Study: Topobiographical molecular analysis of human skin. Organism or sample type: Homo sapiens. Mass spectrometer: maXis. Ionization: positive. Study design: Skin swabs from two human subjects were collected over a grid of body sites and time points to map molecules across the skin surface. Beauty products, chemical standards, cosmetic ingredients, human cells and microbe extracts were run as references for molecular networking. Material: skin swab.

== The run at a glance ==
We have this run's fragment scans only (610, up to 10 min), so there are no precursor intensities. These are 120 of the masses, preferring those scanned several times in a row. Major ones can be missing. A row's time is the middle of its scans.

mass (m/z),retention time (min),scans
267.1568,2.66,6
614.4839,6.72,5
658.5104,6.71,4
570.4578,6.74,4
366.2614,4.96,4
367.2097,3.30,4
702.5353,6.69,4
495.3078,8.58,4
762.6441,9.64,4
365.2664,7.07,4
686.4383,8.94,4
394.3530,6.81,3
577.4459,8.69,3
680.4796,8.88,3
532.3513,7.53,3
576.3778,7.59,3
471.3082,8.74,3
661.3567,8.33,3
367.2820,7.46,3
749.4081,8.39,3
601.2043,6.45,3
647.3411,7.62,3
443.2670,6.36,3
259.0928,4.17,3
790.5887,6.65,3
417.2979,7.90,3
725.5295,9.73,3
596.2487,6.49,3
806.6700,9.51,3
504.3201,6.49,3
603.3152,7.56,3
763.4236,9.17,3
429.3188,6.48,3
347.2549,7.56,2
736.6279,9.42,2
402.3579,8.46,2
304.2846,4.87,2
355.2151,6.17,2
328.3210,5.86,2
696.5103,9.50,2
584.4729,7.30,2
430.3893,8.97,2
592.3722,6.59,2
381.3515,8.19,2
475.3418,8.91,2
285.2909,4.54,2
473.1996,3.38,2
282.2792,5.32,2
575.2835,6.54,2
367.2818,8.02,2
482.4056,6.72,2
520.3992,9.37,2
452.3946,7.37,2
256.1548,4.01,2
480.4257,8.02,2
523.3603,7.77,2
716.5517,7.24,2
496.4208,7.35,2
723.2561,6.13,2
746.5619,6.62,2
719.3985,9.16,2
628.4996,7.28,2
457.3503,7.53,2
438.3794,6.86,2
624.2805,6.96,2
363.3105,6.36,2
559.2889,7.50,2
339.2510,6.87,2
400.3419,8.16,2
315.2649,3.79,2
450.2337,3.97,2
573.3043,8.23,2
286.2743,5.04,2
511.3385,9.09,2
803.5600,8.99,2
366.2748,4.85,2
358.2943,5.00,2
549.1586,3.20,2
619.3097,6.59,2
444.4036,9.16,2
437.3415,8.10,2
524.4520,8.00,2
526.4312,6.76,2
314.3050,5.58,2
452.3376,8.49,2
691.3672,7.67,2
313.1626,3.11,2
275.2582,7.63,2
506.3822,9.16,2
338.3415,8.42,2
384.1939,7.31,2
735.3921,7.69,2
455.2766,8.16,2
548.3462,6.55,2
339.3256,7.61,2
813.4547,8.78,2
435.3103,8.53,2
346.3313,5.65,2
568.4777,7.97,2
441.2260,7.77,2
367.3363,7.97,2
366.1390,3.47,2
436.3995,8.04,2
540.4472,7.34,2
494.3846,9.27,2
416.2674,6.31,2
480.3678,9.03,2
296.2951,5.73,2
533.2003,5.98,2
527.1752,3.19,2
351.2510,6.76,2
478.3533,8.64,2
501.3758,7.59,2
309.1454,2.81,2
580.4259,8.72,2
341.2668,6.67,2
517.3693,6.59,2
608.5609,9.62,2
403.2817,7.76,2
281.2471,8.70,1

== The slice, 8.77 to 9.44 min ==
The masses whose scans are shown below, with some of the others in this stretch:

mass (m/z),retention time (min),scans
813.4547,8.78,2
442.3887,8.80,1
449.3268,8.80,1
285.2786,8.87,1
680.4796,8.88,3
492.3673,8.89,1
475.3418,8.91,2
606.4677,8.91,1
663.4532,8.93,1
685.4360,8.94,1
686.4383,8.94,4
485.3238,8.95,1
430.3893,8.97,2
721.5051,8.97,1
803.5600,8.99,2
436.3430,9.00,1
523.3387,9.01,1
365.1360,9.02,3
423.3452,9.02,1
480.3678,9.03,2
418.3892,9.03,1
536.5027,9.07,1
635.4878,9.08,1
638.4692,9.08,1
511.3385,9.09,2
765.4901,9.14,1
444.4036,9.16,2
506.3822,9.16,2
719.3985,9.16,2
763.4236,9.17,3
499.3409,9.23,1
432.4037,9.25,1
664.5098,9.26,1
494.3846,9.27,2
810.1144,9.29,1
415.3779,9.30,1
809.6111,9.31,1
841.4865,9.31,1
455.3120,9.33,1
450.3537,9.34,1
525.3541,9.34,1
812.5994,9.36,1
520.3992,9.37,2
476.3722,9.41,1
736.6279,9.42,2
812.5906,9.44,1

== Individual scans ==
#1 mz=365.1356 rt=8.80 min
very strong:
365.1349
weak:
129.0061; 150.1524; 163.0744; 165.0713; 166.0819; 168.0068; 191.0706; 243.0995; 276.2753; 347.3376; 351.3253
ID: Tentative composition C20H22NaO5+. A better scan would help confirm this.

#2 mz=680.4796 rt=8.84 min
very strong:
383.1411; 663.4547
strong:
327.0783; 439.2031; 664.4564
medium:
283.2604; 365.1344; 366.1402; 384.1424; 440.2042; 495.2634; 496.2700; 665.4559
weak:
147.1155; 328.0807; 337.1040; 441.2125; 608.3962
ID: [M+NH4]+ of C42H63O4P, probably Tris(2,4-di-tert-butylphenyl)phosphate, CC(C)(C)c1ccc(OP(=O)(Oc2ccc(C(C)(C)C)cc2C(C)(C)C)Oc2ccc(C(C)(C)C)cc2C(C)(C)C)c(C(C)(C)C)c1.
Peaks: 663.4547 C42H64O4P+ (NH3 lost); 495.2634 C30H40O4P+; 441.2125 C26H34O4P+; 439.2031 C26H32O4P+; 383.1411 C22H24O4P+; 147.1155 C11H15+
Candidates for C42H63O4P [M+NH4]+, with the chance of each: Tris(2,4-di-tert-butylphenyl)phosphate, CC(C)(C)c1ccc(OP(=O)(Oc2ccc(C(C)(C)C)cc2C(C)(C)C)Oc2ccc(C(C)(C)C)cc2C(C)(C)C)c(C(C)(C)C)c1: 0.82; other: 0.18

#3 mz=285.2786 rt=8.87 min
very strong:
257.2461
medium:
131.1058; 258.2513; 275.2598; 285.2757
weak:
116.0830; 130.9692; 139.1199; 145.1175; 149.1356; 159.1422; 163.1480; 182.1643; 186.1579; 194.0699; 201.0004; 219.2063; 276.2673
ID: [M+H]+ of C18H36O2; a weak lead is ethyl hexadecanoate, CCCCCCCCCCCCCCCC(=O)OCC or something close to it.
Peaks: 285.2757 C18H37O2+ (precursor); 257.2461 C16H33O2+ (C2H4 lost); 131.1058 C7H15O2+

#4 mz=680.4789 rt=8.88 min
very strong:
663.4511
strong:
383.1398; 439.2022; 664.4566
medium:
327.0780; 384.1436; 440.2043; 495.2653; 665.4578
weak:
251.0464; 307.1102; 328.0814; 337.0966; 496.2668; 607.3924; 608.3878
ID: [M+NH4]+ of C42H63O4P, probably Tris(2,4-di-tert-butylphenyl)phosphate, CC(C)(C)c1ccc(OP(=O)(Oc2ccc(C(C)(C)C)cc2C(C)(C)C)Oc2ccc(C(C)(C)C)cc2C(C)(C)C)c(C(C)(C)C)c1.
Peaks: 663.4511 C42H64O4P+ (NH3 lost); 607.3924 C38H56O4P+ (C4H11N lost); 495.2653 C30H40O4P+; 439.2022 C26H32O4P+; 383.1398 C22H24O4P+
Candidates for C42H63O4P [M+NH4]+, with the chance of each: Tris(2,4-di-tert-butylphenyl)phosphate, CC(C)(C)c1ccc(OP(=O)(Oc2ccc(C(C)(C)C)cc2C(C)(C)C)Oc2ccc(C(C)(C)C)cc2C(C)(C)C)c(C(C)(C)C)c1: 0.84; other: 0.16

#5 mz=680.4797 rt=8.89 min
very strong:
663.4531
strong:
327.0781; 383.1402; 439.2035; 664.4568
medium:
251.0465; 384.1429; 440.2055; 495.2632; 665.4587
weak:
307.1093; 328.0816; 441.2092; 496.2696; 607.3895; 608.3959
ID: [M+NH4]+ of C42H63O4P, probably Tris(2,4-di-tert-butylphenyl)phosphate, CC(C)(C)c1ccc(OP(=O)(Oc2ccc(C(C)(C)C)cc2C(C)(C)C)Oc2ccc(C(C)(C)C)cc2C(C)(C)C)c(C(C)(C)C)c1.
Peaks: 663.4531 C42H64O4P+ (NH3 lost); 607.3895 C38H56O4P+ (C4H11N lost); 495.2632 C30H40O4P+; 439.2035 C26H32O4P+; 383.1402 C22H24O4P+
Candidates for C42H63O4P [M+NH4]+, with the chance of each: Tris(2,4-di-tert-butylphenyl)phosphate, CC(C)(C)c1ccc(OP(=O)(Oc2ccc(C(C)(C)C)cc2C(C)(C)C)Oc2ccc(C(C)(C)C)cc2C(C)(C)C)c(C(C)(C)C)c1: 0.84; other: 0.16

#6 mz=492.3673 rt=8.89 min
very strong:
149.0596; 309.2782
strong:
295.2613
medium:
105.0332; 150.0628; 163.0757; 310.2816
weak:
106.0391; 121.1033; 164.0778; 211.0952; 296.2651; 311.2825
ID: [M+NH4]+ of C29H46O5; a weak lead is 2-[2-[(Z)-octadec-9-enoyl]oxyethoxy]ethyl benzoate, CCCCCCCCC=CCCCCCCCC(=O)OCCOCCOC(=O)c1ccccc1 or something close to it.
Peaks: 309.2782 C20H37O2+; 295.2613 C19H35O2+; 211.0952 C11H15O4+; 163.0757 C10H11O2+; 149.0596 C9H9O2+; 105.0332 C7H5O+

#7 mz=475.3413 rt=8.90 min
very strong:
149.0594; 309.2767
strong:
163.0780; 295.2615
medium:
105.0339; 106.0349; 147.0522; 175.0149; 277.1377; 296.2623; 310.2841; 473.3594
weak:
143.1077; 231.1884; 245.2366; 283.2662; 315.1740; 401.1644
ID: Appears at about the same time as scan 6, and the two masses fit one molecule, C29H46O5, as [M+NH4]+ there and [M+H]+ here. [M+H]+ of C29H46O5; a weak lead is 2-[2-[(Z)-octadec-9-enoyl]oxyethoxy]ethyl benzoate, CCCCCCCCC=CCCCCCCCC(=O)OCCOCCOC(=O)c1ccccc1 or something close to it.
Peaks: 309.2767 C20H37O2+; 295.2615 C19H35O2+; 149.0594 C9H9O2+; 143.1077 C8H15O2+; 105.0339 C7H5O+

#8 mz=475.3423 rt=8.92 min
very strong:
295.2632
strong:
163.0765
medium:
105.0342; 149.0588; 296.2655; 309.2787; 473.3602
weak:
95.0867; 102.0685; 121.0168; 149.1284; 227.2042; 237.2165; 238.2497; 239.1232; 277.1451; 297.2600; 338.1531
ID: Appears at about the same time as scan 6, and together they fit one molecule, C29H46O5, as [M+NH4]+ there and [M+H]+ here. [M+H]+ of C29H46O5; a weak lead is 2-[2-[(Z)-octadec-9-enoyl]oxyethoxy]ethyl benzoate, CCCCCCCCC=CCCCCCCCC(=O)OCCOCCOC(=O)c1ccccc1 or something close to it. A better scan would help confirm this.
Peaks: 309.2787 C20H37O2+; 295.2632 C19H35O2+; 277.1451 C16H21O4+; 149.0588 C9H9O2+; 105.0342 C7H5O+; 95.0867 C7H11+

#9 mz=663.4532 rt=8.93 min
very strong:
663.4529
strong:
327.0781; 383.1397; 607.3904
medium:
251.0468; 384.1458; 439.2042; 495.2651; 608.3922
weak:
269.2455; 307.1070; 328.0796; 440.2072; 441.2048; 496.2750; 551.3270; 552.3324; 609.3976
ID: Elutes with scan 2, and the two masses fit one molecule, C42H63O4P, as [M+NH4]+ there and [M+H]+ here. [M+H]+ of C42H63O4P, probably Tris(2,4-di-tert-butylphenyl)phosphate, CC(C)(C)c1ccc(OP(=O)(Oc2ccc(C(C)(C)C)cc2C(C)(C)C)Oc2ccc(C(C)(C)C)cc2C(C)(C)C)c(C(C)(C)C)c1.
Peaks: 663.4529 C42H64O4P+ (precursor); 607.3904 C38H56O4P+ (C4H8 lost); 551.3270 C34H48O4P+; 495.2651 C30H40O4P+; 439.2042 C26H32O4P+; 383.1397 C22H24O4P+
Candidates for C42H63O4P [M+H]+, with the chance of each: Tris(2,4-di-tert-butylphenyl)phosphate, CC(C)(C)c1ccc(OP(=O)(Oc2ccc(C(C)(C)C)cc2C(C)(C)C)Oc2ccc(C(C)(C)C)cc2C(C)(C)C)c(C(C)(C)C)c1: 0.74; other: 0.26

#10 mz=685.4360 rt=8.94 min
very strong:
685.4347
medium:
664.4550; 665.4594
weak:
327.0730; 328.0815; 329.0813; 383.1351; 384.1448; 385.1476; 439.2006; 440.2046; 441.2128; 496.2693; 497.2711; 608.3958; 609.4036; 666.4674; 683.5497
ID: Elutes with scan 2, and together they fit one molecule, C42H63O4P, as [M+NH4]+ there and [M+Na]+ here. So this ion is probably C42H63NaO4P+.

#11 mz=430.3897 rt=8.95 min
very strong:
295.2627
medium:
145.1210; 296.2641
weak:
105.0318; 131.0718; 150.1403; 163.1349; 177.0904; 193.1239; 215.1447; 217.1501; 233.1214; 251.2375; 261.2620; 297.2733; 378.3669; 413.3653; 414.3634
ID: Tentative composition C25H52NO4+. Some main peaks are unassigned, so the spectrum may be mixed.

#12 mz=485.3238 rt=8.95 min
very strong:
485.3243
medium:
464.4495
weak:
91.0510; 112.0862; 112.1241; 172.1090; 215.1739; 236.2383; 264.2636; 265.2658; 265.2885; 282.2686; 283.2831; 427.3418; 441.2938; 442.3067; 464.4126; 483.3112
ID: Ion formula C28H46NaO5+; adduct and structure open. This ion alone may not settle the call.

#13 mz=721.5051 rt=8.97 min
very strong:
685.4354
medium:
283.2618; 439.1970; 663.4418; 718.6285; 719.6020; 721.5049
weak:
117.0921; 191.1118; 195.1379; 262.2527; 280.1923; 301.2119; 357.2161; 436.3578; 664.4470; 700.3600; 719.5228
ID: Tentative composition C44H70N2O4P+. This ion alone may not settle the call.

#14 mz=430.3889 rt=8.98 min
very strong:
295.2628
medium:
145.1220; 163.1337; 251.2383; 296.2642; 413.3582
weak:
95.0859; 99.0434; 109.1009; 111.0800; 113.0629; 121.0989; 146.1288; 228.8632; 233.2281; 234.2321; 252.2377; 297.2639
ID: Tentative composition C25H52NO4+. Some main peaks are unassigned, so the spectrum may be mixed.

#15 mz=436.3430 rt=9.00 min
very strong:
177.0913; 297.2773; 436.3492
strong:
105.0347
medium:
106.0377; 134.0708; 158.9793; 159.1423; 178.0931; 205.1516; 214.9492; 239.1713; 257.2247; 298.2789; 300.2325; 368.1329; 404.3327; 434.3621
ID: Tentative composition C26H46NO4+.

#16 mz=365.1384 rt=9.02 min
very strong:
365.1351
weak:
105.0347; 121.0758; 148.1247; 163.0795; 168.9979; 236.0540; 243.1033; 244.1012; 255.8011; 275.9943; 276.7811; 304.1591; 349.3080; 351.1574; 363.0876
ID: Tentative composition C20H22NaO5+. A better scan would help confirm this.

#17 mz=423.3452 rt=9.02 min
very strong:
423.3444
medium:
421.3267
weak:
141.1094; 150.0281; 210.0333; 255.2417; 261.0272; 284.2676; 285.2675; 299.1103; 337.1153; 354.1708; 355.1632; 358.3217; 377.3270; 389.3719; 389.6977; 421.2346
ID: Ion formula C24H48NaO4+; adduct and structure open. This ion alone may not settle the call.

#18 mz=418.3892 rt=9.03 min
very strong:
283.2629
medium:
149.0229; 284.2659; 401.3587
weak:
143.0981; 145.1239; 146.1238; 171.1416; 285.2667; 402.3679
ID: Ion formula C24H52NO4+; adduct and structure open. Some main peaks are unassigned, so the spectrum may be mixed.

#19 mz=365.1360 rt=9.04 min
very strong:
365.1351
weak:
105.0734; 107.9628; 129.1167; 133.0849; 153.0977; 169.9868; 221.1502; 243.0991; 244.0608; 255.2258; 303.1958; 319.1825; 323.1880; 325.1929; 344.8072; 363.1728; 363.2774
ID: Tentative composition C20H22NaO5+. A better scan would help confirm this.

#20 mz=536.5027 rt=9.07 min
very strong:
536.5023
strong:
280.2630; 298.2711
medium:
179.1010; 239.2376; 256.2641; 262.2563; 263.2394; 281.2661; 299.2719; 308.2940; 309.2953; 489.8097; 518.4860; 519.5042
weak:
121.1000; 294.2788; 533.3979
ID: A weak lead: Cer 34:2;O2, C34H65NO3, [M+H]+.
Peaks: 536.5023 C34H66NO3+ (precursor); 518.4860 C34H64NO2+ (H2O lost); 308.2940 C20H38NO+; 298.2711 C18H36NO2+; 294.2788 C19H36NO+; 280.2630 C18H34NO+; 256.2641 C16H34NO+; 239.2376 C16H31O+; 121.1000 C9H13+

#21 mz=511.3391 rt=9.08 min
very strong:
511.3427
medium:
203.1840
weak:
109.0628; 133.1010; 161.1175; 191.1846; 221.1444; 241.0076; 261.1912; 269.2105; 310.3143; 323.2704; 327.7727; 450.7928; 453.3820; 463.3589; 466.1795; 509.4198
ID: Tentative composition C30H48NaO5+. This ion alone may not settle the call.

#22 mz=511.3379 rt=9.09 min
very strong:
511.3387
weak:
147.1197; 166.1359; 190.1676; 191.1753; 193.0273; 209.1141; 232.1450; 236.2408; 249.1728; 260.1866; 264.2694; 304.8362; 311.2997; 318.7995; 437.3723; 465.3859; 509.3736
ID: Tentative composition C30H48NaO5+. This ion alone may not settle the call.

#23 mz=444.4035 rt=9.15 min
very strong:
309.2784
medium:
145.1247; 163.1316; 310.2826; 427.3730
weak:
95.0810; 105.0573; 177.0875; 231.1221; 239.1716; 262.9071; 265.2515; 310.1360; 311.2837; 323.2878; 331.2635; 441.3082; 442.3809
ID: Ion formula C26H54NO4+; adduct and structure open. A better scan would help confirm this. Some main peaks are unassigned, so the spectrum may be mixed.

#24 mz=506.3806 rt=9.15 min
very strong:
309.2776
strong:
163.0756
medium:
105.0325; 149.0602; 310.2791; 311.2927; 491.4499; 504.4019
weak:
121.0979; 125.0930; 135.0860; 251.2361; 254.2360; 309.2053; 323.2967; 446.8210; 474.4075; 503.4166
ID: Tentative composition C30H52NO5+. A better scan would help confirm this.
Peaks: 311.2927 C20H39O2+; 309.2776 C20H37O2+; 309.2053 C18H29O4+; 251.2361 C17H31O+; 163.0756 C10H11O2+; 149.0602 C9H9O2+; 105.0325 C7H5O+

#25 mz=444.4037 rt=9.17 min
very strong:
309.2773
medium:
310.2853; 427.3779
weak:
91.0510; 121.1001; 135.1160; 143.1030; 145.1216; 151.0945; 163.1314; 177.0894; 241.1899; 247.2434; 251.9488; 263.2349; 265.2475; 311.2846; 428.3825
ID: Ion formula C26H54NO4+; adduct and structure open. Some main peaks are unassigned, so the spectrum may be mixed.

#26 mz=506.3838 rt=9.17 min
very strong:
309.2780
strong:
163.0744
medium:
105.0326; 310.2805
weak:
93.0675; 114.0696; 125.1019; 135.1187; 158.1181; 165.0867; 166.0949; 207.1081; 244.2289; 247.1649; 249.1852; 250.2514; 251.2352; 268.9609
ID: Tentative composition C30H52NO5+.
Peaks: 309.2780 C20H37O2+; 251.2352 C17H31O+; 250.2514 C17H32N+; 249.1852 C16H25O2+; 163.0744 C10H11O2+; 158.1181 C8H16NO2+; 105.0326 C7H5O+; 93.0675 C7H9+
Candidates for C30H48O5 [M+NH4]+, with the chance of each: Asiatic Acid, CC1CCC2(C(=O)O)CCC3(C)C(=CCC4C5(C)CC(O)C(O)C(C)(CO)C5CCC43C)C2C1C: 0.11; euscaphic acid, CC1CCC2(C(=O)O)CCC3(C)C(=CCC4C5(C)CC(O)C(O)C(C)(C)C5CCC43C)C2C1(C)O: 0.06; CC1CCC2(C)CCC3(C)C(=CCC4C5(C)CC(O)C(O)C(C)(C(=O)O)C5CCC43C)C2C1(C)O: 0.04; other: 0.79

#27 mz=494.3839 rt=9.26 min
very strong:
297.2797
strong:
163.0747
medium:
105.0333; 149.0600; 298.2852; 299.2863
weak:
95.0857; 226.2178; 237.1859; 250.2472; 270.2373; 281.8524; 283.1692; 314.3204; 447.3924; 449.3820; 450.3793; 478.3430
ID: Ion C29H52NO5+, likely [M+NH4]+ of C29H48O5; structure open. A better scan would help confirm this.
Peaks: 297.2797 C19H37O2+; 237.1859 C15H25O2+; 226.2178 C14H28NO+; 163.0747 C10H11O2+; 149.0600 C9H9O2+; 105.0333 C7H5O+; 95.0857 C7H11+
Candidates for C29H48O5 [M+NH4]+, with the chance of each: CCCCCCCCCCCCCCCC(=O)OCC(C)OCC(C)OC(=O)c1ccccc1 (in silico): 0.15; other: 0.85

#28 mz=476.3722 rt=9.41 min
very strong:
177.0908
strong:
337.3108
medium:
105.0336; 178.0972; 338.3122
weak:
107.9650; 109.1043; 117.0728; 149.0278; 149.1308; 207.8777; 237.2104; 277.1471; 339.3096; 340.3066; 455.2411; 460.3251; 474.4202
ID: Tentative composition C29H50NO4+.
Peaks: 337.3108 C22H41O2+; 177.0908 C11H13O2+; 149.1308 C11H17+; 105.0336 C7H5O+

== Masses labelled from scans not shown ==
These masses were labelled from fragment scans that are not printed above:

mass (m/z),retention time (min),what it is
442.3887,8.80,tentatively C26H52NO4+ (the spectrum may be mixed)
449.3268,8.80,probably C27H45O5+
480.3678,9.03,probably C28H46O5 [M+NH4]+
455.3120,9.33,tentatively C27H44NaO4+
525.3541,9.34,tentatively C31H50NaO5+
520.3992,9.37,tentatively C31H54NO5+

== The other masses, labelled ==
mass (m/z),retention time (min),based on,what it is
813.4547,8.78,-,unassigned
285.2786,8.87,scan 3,"tentatively ethyl hexadecanoate or an isomer, C18H36O2 [M+H]+"
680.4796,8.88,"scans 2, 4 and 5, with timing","probably [M+NH4]+ of the molecule that gives 663.4532 (likely Tris(2,4-di-tert-butylphenyl)phosphate), usually a lab contaminant"
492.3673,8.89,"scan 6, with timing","probably [M+NH4]+ of the molecule that gives 475.3418 (C29H46O5), usually a lab contaminant"
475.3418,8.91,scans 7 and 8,"tentatively 2-[2-[(Z)-octadec-9-enoyl]oxyethoxy]ethyl benzoate or an isomer, C29H46O5 [M+H]+, usually a lab contaminant"
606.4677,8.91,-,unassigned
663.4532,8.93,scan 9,"likely Tris(2,4-di-tert-butylphenyl)phosphate, C42H63O4P [M+H]+, usually a lab contaminant"
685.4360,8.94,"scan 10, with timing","probably [M+Na]+ of the molecule that gives 663.4532 (likely Tris(2,4-di-tert-butylphenyl)phosphate), usually a lab contaminant"
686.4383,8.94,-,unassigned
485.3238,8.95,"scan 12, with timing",probably [M+Na]+ of the molecule that gives 480.3678 (C28H46O5)
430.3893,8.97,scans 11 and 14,tentatively C25H52NO4+ (the spectrum may be mixed)
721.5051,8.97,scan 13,tentatively C44H70N2O4P+
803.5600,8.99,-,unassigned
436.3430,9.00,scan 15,tentatively C26H46NO4+
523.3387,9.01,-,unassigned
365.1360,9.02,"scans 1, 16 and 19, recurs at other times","tentatively C20H22NaO5+ (perhaps background, or a peak's tail)"
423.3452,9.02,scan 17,probably C24H48NaO4+
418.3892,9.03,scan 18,probably C24H52NO4+ (the spectrum may be mixed)
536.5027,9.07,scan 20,"tentatively Cer 34:2;O2, C34H65NO3 [M+H]+"
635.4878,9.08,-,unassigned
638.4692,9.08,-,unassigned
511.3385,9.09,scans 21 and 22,tentatively C30H48NaO5+
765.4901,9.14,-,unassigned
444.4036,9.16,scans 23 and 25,probably C26H54NO4+ (the spectrum may be mixed)
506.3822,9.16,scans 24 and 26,tentatively C30H52NO5+
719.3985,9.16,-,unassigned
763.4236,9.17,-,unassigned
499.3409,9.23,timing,probably [M+Na]+ of the molecule that gives 494.3846 (C29H48O5)
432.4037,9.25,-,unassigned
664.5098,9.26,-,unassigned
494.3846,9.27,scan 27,probably C29H48O5 [M+NH4]+
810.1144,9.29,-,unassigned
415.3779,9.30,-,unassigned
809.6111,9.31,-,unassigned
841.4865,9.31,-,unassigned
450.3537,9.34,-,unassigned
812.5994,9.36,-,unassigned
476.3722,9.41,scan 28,tentatively C29H50NO4+
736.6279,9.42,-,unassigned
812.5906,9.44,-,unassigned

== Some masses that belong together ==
- At 8.91 min, 2 masses probably come from one molecule, tentatively 2-[2-[(Z)-octadec-9-enoyl]oxyethoxy]ethyl benzoate or an isomer (C29H46O5), usually a lab contaminant: 475.3418 [M+H]+ and 492.3673 [M+NH4]+.
- At 8.93 min, 3 masses probably come from one molecule, likely Tris(2,4-di-tert-butylphenyl)phosphate (C42H63O4P), usually a lab contaminant: 663.4532 [M+H]+, 685.4360 [M+Na]+ and 680.4796 [M+NH4]+.
- At 9.03 min, 2 masses probably come from one molecule, C28H46O5: 480.3678 [M+NH4]+ and 485.3238 [M+Na]+.
- At 9.27 min, 2 masses probably come from one molecule, C29H48O5: 494.3846 [M+NH4]+ and 499.3409 [M+Na]+.